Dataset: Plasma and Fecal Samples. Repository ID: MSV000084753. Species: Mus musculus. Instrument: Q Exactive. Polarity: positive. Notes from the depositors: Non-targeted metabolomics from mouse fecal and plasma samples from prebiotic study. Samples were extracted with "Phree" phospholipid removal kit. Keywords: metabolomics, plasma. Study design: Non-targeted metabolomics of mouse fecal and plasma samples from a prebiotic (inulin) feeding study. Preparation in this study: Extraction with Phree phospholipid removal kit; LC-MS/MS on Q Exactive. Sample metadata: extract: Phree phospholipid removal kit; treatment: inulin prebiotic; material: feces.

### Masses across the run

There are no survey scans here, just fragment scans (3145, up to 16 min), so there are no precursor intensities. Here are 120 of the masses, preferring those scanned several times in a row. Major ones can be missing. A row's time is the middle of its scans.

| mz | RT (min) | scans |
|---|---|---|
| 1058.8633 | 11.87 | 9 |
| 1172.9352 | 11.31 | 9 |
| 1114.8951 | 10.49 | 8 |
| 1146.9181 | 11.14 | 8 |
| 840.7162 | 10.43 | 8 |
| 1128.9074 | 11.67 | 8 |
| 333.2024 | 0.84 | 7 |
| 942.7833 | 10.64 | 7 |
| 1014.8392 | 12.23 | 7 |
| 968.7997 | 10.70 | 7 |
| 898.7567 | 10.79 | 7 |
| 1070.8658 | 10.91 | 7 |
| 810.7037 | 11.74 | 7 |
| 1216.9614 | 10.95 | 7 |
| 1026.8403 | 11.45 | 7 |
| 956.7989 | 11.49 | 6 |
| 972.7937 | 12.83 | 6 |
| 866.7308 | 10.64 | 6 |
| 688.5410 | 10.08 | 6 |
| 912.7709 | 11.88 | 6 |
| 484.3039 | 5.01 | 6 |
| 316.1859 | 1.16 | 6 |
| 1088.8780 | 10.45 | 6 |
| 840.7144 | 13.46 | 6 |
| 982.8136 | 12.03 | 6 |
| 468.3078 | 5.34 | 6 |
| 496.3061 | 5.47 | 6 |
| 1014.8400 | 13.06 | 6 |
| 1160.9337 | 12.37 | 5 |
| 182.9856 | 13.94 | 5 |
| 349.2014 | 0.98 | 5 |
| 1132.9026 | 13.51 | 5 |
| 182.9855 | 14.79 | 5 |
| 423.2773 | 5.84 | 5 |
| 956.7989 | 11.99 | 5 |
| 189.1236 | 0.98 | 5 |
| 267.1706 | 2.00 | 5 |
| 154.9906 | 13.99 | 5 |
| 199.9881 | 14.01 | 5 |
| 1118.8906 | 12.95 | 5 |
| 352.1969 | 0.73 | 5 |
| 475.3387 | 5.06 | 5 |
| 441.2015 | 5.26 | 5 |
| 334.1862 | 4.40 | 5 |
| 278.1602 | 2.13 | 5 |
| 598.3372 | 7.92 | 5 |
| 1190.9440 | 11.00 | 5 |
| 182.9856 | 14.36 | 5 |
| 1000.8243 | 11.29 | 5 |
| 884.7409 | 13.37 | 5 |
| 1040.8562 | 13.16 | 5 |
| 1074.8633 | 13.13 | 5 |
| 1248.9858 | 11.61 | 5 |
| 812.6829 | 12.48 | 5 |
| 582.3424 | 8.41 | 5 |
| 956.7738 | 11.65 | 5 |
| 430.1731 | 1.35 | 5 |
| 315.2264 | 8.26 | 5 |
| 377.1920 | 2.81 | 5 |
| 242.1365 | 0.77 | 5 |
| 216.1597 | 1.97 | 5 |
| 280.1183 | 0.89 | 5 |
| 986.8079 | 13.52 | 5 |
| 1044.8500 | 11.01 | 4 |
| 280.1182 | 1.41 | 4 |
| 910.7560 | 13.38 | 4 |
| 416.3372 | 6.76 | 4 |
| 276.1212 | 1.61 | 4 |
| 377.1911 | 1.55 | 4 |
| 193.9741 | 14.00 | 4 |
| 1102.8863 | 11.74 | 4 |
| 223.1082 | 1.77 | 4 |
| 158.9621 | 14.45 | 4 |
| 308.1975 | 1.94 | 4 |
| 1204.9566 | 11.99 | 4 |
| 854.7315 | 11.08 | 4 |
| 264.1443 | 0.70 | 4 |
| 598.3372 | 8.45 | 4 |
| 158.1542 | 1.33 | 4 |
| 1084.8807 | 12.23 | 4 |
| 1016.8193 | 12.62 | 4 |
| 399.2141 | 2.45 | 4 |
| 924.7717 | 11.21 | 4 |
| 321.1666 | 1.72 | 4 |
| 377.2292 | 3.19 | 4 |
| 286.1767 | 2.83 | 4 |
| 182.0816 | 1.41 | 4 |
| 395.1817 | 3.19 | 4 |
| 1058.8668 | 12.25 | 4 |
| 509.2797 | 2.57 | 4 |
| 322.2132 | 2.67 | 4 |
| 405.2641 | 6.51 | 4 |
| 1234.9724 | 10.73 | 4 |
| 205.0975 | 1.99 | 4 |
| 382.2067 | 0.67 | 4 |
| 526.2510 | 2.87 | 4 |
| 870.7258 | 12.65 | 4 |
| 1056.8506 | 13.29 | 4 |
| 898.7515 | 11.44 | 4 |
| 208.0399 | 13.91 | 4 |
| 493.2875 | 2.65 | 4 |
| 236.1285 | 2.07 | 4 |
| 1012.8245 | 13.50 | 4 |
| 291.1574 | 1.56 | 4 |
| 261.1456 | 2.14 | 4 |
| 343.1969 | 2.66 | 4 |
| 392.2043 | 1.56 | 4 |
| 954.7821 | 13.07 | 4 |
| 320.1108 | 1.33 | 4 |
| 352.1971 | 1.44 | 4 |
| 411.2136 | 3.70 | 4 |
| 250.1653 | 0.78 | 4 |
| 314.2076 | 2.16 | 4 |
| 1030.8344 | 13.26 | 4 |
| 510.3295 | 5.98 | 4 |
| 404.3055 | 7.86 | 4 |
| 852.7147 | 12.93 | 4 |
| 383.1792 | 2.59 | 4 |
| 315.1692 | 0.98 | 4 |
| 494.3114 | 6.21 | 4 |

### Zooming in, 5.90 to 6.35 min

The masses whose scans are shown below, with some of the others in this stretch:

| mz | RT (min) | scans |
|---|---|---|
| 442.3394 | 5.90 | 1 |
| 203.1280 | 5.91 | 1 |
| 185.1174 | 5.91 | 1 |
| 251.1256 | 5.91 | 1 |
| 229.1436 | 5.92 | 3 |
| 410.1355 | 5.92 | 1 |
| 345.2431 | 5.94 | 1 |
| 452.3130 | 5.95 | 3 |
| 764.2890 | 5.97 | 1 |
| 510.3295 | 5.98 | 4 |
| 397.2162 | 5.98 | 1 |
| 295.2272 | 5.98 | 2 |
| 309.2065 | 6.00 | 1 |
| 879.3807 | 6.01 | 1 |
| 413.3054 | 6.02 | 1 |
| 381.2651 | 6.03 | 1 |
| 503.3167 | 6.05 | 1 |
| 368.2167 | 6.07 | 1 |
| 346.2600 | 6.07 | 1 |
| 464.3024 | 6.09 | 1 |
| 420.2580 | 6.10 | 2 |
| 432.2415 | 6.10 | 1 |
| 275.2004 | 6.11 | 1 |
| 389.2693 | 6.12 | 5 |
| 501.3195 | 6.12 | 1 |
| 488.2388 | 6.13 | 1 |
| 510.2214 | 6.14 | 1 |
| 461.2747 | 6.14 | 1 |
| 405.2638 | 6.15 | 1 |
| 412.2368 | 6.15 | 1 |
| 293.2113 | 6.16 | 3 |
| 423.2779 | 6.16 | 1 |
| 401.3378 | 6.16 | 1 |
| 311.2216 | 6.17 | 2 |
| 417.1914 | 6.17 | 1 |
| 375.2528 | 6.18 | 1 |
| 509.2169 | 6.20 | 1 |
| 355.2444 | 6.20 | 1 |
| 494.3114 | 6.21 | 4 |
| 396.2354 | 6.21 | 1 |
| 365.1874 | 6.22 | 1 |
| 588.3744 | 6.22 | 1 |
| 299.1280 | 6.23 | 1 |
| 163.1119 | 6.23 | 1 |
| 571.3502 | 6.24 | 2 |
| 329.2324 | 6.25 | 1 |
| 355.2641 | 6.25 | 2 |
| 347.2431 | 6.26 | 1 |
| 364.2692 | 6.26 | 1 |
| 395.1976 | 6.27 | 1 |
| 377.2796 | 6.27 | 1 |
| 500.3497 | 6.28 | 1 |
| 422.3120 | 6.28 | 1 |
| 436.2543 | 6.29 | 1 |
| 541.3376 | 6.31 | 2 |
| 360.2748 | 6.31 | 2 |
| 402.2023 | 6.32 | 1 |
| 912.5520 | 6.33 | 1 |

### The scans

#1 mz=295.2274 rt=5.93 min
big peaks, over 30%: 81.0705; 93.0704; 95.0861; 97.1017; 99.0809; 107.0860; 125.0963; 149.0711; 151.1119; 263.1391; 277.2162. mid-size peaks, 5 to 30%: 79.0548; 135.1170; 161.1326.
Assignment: The ion is C18H31O3+.
Annotated peaks:
79.0548 C6H7+
81.0705 C6H9+
93.0704 C7H9+
95.0861 C7H11+
97.1017 C7H13+
99.0809 C6H11O+
107.0860 C8H11+
125.0963 C8H13O+
135.1170 C10H15+
151.1119 C10H15O+
161.1326 C12H17+
277.2162 C18H29O2+ (loss of H2O)

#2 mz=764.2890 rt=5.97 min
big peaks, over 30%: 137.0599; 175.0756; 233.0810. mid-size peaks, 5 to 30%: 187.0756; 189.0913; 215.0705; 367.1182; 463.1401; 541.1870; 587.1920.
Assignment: [M+NH4]+ of C40H42O14; a weak lead is Bis-5,5-nortrachelogenin, COc1cc(CC2(O)C(=O)OCC2Cc2cc(OC)c(O)c(-c3cc(CC4COC(=O)C4(O)Cc4ccc(O)c(OC)c4)cc(OC)c3O)c2)ccc1O or something close to it. Class: Furanoid lignans.
Annotated peaks:
137.0599 C8H9O2+
175.0756 C11H11O2+
187.0756 C12H11O2+
189.0913 C12H13O2+
215.0705 C13H11O3+
233.0810 C13H13O4+
367.1182 C21H19O6+
463.1401 C26H23O8+
541.1870 C32H29O8+
587.1920 C33H31O10+

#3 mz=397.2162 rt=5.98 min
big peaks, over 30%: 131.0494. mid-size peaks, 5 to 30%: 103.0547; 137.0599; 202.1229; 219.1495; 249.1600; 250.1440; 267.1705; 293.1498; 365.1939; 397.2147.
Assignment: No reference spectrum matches. Candidate ion formulas, none certain: C20H33N2O4S+ 0.48. Small ions: 103.0547 C8H7+.

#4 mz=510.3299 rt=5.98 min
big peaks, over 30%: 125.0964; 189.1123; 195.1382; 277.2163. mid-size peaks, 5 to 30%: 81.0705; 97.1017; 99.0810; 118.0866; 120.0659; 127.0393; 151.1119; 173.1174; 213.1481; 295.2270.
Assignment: The ion is C24H48NO10+.
Annotated peaks:
81.0705 C6H9+
97.1017 C7H13+
99.0810 C6H11O+
125.0964 C8H13O+
127.0393 C6H7O3+
151.1119 C10H15O+
173.1174 C9H17O3+
189.1123 C9H17O4+
195.1382 C12H19O2+
213.1481 C12H21O3+
277.2163 C18H29O2+

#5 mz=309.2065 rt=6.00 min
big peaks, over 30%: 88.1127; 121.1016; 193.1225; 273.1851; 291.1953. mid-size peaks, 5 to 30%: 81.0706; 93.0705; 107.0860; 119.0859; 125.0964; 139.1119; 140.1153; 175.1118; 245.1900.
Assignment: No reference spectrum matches. Formula: undetermined. Precursor loses H2O to 291.1953, 2 H2O to 273.1851, CH2O2 + H2O to 245.1900. Small ions: 125.0964 C8H13O+, 121.1016 C9H13+, 119.0859 C9H11+, 107.0860 C8H11+, 93.0705 C7H9+, 88.1127 C5H14N+, 81.0706 C6H9+.

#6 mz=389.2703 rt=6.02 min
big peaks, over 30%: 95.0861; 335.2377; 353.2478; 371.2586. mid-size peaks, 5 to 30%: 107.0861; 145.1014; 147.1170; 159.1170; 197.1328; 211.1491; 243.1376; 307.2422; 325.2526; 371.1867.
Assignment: The ion is C24H37O4+.
Annotated peaks:
95.0861 C7H11+
107.0861 C8H11+
145.1014 C11H13+
147.1170 C11H15+
159.1170 C12H15+
197.1328 C15H17+
211.1491 C16H19+
243.1376 C16H19O2+
307.2422 C23H31+
325.2526 C23H33O+ (loss of CH2O2 + H2O)
335.2377 C24H31O+ (loss of 3 H2O)
353.2478 C24H33O2+ (loss of 2 H2O)
371.2586 C24H35O3+ (loss of H2O)

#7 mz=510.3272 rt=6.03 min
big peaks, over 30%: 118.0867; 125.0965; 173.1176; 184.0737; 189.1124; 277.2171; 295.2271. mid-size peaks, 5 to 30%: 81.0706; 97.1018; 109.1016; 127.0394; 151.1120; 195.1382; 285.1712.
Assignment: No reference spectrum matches. Candidate ion formulas, none certain: C28H48NO5S+ 0.09. Small ions: 173.1176 C9H17O3+, 151.1120 C10H15O+, 127.0394 C6H7O3+, 125.0965 C8H13O+, 118.0867 C5H12NO2+, 109.1016 C8H13+, 97.1018 C7H13+, 81.0706 C6H9+.

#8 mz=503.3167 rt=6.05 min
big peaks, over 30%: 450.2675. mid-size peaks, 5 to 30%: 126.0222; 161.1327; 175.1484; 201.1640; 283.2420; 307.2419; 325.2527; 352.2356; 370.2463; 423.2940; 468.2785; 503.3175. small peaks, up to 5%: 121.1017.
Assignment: Tentatively CC(CC(=O)NCCS(=O)(=O)O)C1CCC2C3C(O)CC4CC(O)CCC4(C)C3CCC12C (C25H43NO6S, [M+NH4]+). Class: Steroids and steroid derivatives.
Chance of each structure for C25H43NO6S [M+NH4]+:
60% CC(CC(=O)NCCS(=O)(=O)O)C1CCC2C3C(O)CC4CC(O)CCC4(C)C3CCC12C
8% CC(CC(=O)NCCS(=O)(=O)O)C1CCC2C1C(C)CC1C2C(O)CC2CC(O)CCC21C
32% something else
Annotated peaks:
121.1017 C9H13+
126.0222 C2H8NO3S+
161.1327 C12H17+
175.1484 C13H19+
201.1640 C15H21+
325.2527 C23H33O+
450.2675 C25H40NO4S+ (loss of 2 H2O + NH3)
468.2785 C25H42NO5S+ (loss of H2O + NH3)
503.3175 C25H47N2O6S+ precursor

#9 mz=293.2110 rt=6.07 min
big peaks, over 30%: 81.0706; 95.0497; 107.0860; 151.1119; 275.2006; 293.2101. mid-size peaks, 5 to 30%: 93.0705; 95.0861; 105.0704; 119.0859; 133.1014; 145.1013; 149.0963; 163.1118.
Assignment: The ion is C18H29O3+. Class: Fatty Acyls.
Annotated peaks:
81.0706 C6H9+
93.0705 C7H9+
95.0497 C6H7O+
95.0861 C7H11+
105.0704 C8H9+
107.0860 C8H11+
119.0859 C9H11+
133.1014 C10H13+
145.1013 C11H13+
149.0963 C10H13O+
151.1119 C10H15O+
163.1118 C11H15O+
275.2006 C18H27O2+ (loss of H2O)
293.2101 C18H29O3+ precursor

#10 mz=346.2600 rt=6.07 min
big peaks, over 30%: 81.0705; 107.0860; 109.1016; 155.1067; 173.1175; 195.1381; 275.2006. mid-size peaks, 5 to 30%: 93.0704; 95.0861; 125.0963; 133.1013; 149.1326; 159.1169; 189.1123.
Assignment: Likely formula C18H32O5 ([M+NH4]+, ion C18H36NO5+). Class: Fatty Acyls.
Annotated peaks:
81.0705 C6H9+
93.0704 C7H9+
95.0861 C7H11+
107.0860 C8H11+
109.1016 C8H13+
125.0963 C8H13O+
133.1013 C10H13+
149.1326 C11H17+
155.1067 C9H15O2+
159.1169 C12H15+
173.1175 C9H17O3+
189.1123 C9H17O4+
275.2006 C18H27O2+

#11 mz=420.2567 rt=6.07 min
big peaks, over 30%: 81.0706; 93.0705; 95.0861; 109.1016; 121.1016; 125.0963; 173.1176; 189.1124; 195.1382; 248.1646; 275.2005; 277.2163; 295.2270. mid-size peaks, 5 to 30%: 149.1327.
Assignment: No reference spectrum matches. Candidate ion formulas, none certain: C24H38NO3S+ 0.74. Top candidate: [M+H]+ of C24H37NO3S. Under C24H38NO3S+: assigned ions: 295.2270 C18H31O3+, 277.2163 C18H29O2+, 275.2005 C18H27O2+, 248.1646 C15H22NO2+, 195.1382 C12H19O2+, 173.1176 C9H17O3+, 149.1327 C11H17+, 125.0963 C8H13O+, 121.1016 C9H13+, 109.1016 C8H13+, 95.0861 C7H11+, 93.0705 C7H9+, 81.0706 C6H9+.

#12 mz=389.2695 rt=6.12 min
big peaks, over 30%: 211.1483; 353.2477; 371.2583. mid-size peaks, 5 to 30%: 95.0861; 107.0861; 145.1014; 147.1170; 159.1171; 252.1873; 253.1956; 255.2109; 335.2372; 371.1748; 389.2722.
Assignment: The ion is C24H37O4+.
Annotated peaks:
95.0861 C7H11+
107.0861 C8H11+
145.1014 C11H13+
147.1170 C11H15+
159.1171 C12H15+
211.1483 C16H19+
252.1873 C19H24+•
253.1956 C19H25+
255.2109 C19H27+
335.2372 C24H31O+ (loss of 3 H2O)
353.2477 C24H33O2+ (loss of 2 H2O)
371.2583 C24H35O3+ (loss of H2O)
389.2722 C24H37O4+ precursor

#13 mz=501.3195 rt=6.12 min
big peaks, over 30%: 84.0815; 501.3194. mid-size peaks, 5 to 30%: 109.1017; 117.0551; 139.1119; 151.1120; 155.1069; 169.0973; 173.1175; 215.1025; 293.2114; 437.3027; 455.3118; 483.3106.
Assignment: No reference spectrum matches. Candidate ion formulas, none certain: C25H45N2O8+ 0.38. Small ions: 151.1120 C10H15O+, 117.0551 C5H9O3+, 109.1017 C8H13+, 84.0815 C5H10N+. Possible markers: 84.0815 (lysine or pipecolate immonium).

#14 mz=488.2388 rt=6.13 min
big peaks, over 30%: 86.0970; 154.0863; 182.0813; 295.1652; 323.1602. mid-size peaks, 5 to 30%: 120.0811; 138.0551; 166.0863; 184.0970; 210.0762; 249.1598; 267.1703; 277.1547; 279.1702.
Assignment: Tentative composition C25H34N3O7+.
Annotated peaks:
86.0970 C5H12N+
120.0811 C8H10N+
138.0551 C7H8NO2+
154.0863 C8H12NO2+
166.0863 C9H12NO2+
182.0813 C9H12NO3+
184.0970 C9H14NO3+
210.0762 C10H12NO4+
249.1598 C14H21N2O2+
267.1703 C14H23N2O3+
277.1547 C15H21N2O3+
279.1702 C15H23N2O3+
295.1652 C15H23N2O4+
323.1602 C16H23N2O5+

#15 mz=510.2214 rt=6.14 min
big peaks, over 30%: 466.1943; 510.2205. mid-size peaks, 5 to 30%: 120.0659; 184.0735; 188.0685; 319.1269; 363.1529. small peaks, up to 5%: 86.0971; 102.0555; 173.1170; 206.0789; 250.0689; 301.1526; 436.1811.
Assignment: Tentative composition C24H38NaO8S+. The selected precursor is its M+1 isotope peak.

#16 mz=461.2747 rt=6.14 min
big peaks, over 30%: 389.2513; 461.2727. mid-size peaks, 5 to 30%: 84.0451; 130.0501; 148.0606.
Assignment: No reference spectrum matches. Formula: undetermined. Small ions: 130.0501 C5H8NO3+, 84.0451 C4H6NO+.

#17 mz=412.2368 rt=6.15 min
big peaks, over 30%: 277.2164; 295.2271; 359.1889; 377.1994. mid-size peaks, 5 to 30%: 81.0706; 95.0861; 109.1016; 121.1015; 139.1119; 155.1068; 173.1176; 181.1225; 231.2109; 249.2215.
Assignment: Likely formula C18H34O7S ([M+NH4]+, ion C18H38NO7S+).
Annotated peaks:
81.0706 C6H9+
95.0861 C7H11+
109.1016 C8H13+
121.1015 C9H13+
139.1119 C9H15O+
155.1068 C9H15O2+
173.1176 C9H17O3+
181.1225 C11H17O2+
231.2109 C17H27+
249.2215 C17H29O+
359.1889 C18H31O5S+ (loss of 2 H2O + NH3)
377.1994 C18H33O6S+ (loss of H2O + NH3)

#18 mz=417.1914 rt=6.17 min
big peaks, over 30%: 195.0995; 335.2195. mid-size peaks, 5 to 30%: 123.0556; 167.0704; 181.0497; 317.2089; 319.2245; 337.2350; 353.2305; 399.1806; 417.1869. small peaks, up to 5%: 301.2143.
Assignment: Elutes with scan 17, and together they fit one molecule, C18H34O7S, as [M+NH4]+ there and [M+Na]+ here. That would make the ion C18H34NaO7S+.
Annotated peaks:
167.0704 C9H11O3+
181.0497 C9H9O4+
195.0995 C9H16NaO3+
319.2245 C18H32NaO3+ (loss of H2O4S)
335.2195 C18H32NaO4+ (loss of H2O3S)
337.2350 C18H34NaO4+ (loss of SO3)
353.2305 C18H34NaO5+ (loss of O2S)
399.1806 C18H32NaO6S+ (loss of H2O)

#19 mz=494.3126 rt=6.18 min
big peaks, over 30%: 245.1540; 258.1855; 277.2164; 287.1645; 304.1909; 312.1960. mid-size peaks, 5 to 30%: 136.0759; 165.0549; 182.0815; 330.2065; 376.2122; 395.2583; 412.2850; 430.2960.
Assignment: The ion is C27H44NO7+.
Annotated peaks:
136.0759 C8H10NO+
165.0549 C9H9O3+
182.0815 C9H12NO3+
245.1540 C16H21O2+
258.1855 C17H24NO+
277.2164 C18H29O2+
287.1645 C18H23O3+
304.1909 C18H26NO3+
330.2065 C20H28NO3+
376.2122 C21H30NO5+
395.2583 C26H35O3+
412.2850 C26H38NO3+
430.2960 C26H40NO4+ (loss of CH2O2 + H2O)

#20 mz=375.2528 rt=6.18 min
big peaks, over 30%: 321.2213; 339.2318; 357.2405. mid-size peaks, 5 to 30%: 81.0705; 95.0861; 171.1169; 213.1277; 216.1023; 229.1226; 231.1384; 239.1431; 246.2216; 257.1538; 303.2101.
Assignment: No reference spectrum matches. Formula: undetermined. Precursor loses 2 H2O to 339.2318, 3 H2O to 321.2213. Small ions: 171.1169 C13H15+, 95.0861 C7H11+, 81.0705 C6H9+.

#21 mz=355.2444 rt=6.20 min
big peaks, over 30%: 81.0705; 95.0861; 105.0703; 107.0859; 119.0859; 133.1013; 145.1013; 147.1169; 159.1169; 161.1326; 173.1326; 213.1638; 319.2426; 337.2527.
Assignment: Tentative composition C18H36NaO5+. This ion alone may not settle the call.
Annotated peaks:
81.0705 C6H9+
95.0861 C7H11+
105.0703 C8H9+
107.0859 C8H11+
119.0859 C9H11+
133.1013 C10H13+
145.1013 C11H13+
147.1169 C11H15+
159.1169 C12H15+
161.1326 C12H17+
173.1326 C13H17+
213.1638 C16H21+

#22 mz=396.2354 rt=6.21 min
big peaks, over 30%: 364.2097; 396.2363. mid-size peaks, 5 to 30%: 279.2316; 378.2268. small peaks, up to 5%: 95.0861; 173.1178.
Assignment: Likely formula C19H35NO6 ([M+Na]+, ion C19H35NNaO6+).
Annotated peaks:
95.0861 C7H11+
173.1178 C9H17O3+
279.2316 C18H31O2+
364.2097 C18H31NNaO5+ (loss of CH4O)
378.2268 C19H33NNaO5+ (loss of H2O)
396.2363 C19H35NNaO6+ precursor

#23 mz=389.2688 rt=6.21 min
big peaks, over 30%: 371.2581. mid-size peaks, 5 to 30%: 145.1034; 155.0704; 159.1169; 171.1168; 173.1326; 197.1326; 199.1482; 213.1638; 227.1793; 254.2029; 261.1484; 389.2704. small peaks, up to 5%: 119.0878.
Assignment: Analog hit: a known compound | CC(CCCC(=O)O)C1CCC2C3C(O)CC4CC(O)CCC4(C)C3CC(O)C12C | [M+H-2H2O]+ | delta +1.9793 | +O -CH2. (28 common, 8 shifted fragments) Ion formula C24H37O4+. Treat the relationship as a lead only.
Annotated peaks:
159.1169 C12H15+
171.1168 C13H15+
173.1326 C13H17+
197.1326 C15H17+
199.1482 C15H19+
213.1638 C16H21+
227.1793 C17H23+
261.1484 C16H21O3+
371.2581 C24H35O3+ (loss of H2O)
389.2704 C24H37O4+ precursor

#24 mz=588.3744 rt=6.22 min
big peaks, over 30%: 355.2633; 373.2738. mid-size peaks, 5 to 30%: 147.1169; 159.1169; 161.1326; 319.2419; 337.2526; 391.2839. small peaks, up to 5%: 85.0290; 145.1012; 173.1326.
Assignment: Likely formula C30H50O10 ([M+NH4]+, ion C30H54NO10+). Much of the strong signal is not assigned to this ion.

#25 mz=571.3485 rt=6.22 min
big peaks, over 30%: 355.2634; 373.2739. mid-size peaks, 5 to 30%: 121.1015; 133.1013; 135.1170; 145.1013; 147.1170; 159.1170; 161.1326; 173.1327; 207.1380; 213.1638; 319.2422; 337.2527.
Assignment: Likely formula C30H50O10 ([M+H]+, ion C30H51O10+). Much of the strong signal is not assigned to this ion.

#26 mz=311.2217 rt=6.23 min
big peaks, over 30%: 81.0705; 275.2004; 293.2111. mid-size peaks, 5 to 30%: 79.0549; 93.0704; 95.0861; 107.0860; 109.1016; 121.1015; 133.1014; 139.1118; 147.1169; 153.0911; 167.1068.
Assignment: The ion is C18H31O4+.
Annotated peaks:
79.0549 C6H7+
81.0705 C6H9+
93.0704 C7H9+
95.0861 C7H11+
107.0860 C8H11+
109.1016 C8H13+
121.1015 C9H13+
133.1014 C10H13+
139.1118 C9H15O+
147.1169 C11H15+
153.0911 C9H13O2+
167.1068 C10H15O2+
275.2004 C18H27O2+ (loss of 2 H2O)
293.2111 C18H29O3+ (loss of H2O)

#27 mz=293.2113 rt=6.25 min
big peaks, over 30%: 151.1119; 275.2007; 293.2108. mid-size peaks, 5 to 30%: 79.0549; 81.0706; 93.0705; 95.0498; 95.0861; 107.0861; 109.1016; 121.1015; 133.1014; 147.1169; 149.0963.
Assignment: The ion is C18H29O3+. Class: Fatty Acyls.
Annotated peaks:
79.0549 C6H7+
81.0706 C6H9+
93.0705 C7H9+
95.0498 C6H7O+
95.0861 C7H11+
107.0861 C8H11+
109.1016 C8H13+
121.1015 C9H13+
133.1014 C10H13+
147.1169 C11H15+
149.0963 C10H13O+
151.1119 C10H15O+
275.2007 C18H27O2+ (loss of H2O)
293.2108 C18H29O3+ precursor

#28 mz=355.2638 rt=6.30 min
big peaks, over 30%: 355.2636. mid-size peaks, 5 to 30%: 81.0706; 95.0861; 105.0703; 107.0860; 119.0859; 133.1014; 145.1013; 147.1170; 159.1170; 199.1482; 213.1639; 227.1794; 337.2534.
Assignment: The ion is C24H35O2+.
Annotated peaks:
81.0706 C6H9+
95.0861 C7H11+
105.0703 C8H9+
107.0860 C8H11+
119.0859 C9H11+
133.1014 C10H13+
145.1013 C11H13+
147.1170 C11H15+
159.1170 C12H15+
199.1482 C15H19+
213.1639 C16H21+
227.1794 C17H23+
337.2534 C24H33O+ (loss of H2O)
355.2636 C24H35O2+ precursor

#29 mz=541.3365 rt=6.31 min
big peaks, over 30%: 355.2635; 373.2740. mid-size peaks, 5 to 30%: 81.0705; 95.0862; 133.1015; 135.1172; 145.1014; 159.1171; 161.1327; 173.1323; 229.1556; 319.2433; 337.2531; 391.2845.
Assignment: Likely formula C29H48O9 ([M+H]+, ion C29H49O9+).

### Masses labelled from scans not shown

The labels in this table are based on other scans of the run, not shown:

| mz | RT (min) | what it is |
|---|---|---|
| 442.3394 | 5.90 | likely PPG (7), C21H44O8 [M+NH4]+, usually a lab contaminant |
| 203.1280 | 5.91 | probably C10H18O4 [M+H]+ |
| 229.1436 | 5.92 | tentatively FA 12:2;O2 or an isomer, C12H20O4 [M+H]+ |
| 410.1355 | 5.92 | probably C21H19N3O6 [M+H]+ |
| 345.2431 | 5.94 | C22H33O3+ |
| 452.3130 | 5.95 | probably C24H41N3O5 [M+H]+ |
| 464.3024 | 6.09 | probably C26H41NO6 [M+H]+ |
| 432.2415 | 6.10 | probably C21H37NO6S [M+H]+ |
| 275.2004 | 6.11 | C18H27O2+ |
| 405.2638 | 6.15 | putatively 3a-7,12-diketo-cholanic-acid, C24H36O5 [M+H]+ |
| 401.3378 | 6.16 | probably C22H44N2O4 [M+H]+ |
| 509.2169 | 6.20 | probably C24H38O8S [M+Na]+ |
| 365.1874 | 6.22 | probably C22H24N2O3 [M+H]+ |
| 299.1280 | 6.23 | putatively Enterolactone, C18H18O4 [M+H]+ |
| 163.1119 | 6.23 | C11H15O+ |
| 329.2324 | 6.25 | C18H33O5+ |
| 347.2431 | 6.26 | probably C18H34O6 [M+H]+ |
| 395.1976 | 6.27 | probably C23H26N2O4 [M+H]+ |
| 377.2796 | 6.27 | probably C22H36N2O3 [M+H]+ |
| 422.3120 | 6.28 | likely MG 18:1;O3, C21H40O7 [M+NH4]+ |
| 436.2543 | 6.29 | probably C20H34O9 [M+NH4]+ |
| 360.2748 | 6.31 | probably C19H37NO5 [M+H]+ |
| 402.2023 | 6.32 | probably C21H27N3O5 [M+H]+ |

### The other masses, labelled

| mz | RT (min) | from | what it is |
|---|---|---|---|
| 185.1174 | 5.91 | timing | probably [M+H-H2O]+ of the molecule that gives 203.1280 (C10H18O4) |
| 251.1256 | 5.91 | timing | probably [M+Na]+ of the molecule that gives 229.1436 (tentatively FA 12:2;O2 or an isomer) |
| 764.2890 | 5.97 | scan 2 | tentatively Bis-5,5-nortrachelogenin or an isomer, C40H42O14 [M+NH4]+ |
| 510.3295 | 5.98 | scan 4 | C24H48NO10+ |
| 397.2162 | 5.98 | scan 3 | unassigned |
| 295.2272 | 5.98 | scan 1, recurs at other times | C18H31O3+ (perhaps background, or a peak's tail) |
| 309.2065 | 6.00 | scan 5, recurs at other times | unassigned (perhaps background, or a peak's tail) |
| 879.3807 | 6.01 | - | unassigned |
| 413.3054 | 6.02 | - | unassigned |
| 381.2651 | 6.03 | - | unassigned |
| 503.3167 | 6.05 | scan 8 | tentatively CC(CC(=O)NCCS(=O)(=O)O)C1CCC2C3C(O)CC4CC(O)CCC4(C)C3CCC12C, C25H43NO6S [M+NH4]+ |
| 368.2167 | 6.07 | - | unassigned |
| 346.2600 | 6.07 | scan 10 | probably C18H32O5 [M+NH4]+ |
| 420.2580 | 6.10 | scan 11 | unassigned |
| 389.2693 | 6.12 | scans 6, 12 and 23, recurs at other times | C24H37O4+ (perhaps background, or a peak's tail) |
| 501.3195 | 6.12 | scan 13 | unassigned |
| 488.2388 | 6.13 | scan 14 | tentatively C25H34N3O7+ |
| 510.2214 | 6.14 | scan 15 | perhaps an isotope peak of C24H38NaO8S+ |
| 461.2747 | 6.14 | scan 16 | unassigned |
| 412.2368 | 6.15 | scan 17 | probably C18H34O7S [M+NH4]+ |
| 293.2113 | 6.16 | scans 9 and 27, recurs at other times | C18H29O3+ (perhaps background, or a peak's tail) |
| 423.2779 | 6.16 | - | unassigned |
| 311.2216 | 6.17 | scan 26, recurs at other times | C18H31O4+ (perhaps background, or a peak's tail) |
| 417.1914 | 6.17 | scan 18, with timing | probably [M+Na]+ of the molecule that gives 412.2368 (C18H34O7S) |
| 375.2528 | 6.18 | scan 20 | unassigned |
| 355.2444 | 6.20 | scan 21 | tentatively C18H36NaO5+ |
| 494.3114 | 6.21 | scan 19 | C27H44NO7+ |
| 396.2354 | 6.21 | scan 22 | probably C19H35NO6 [M+Na]+ |
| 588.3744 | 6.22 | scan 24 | probably C30H50O10 [M+NH4]+ (the spectrum may be mixed) |
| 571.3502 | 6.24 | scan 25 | probably C30H50O10 [M+H]+ (the spectrum may be mixed) |
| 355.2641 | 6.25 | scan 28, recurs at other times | C24H35O2+ (perhaps background, or a peak's tail) |
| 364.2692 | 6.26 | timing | probably [M+NH4]+ of the molecule that gives 347.2431 (C18H34O6) |
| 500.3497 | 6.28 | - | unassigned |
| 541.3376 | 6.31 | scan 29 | probably C29H48O9 [M+H]+ |
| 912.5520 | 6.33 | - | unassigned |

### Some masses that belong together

- At 5.91 min, 2 masses probably come from one molecule, C10H18O4: 203.1280 [M+H]+ and 185.1174 [M+H-H2O]+.
- At 5.92 min, 2 masses probably come from one molecule, tentatively FA 12:2;O2 or an isomer (C12H20O4): 229.1436 [M+H]+ and 251.1256 [M+Na]+.
- At 6.15 min, 2 masses probably come from one molecule, C18H34O7S: 412.2368 [M+NH4]+ and 417.1914 [M+Na]+.
- At 6.26 min, 2 masses probably come from one molecule, C18H34O6: 347.2431 [M+H]+ and 364.2692 [M+NH4]+.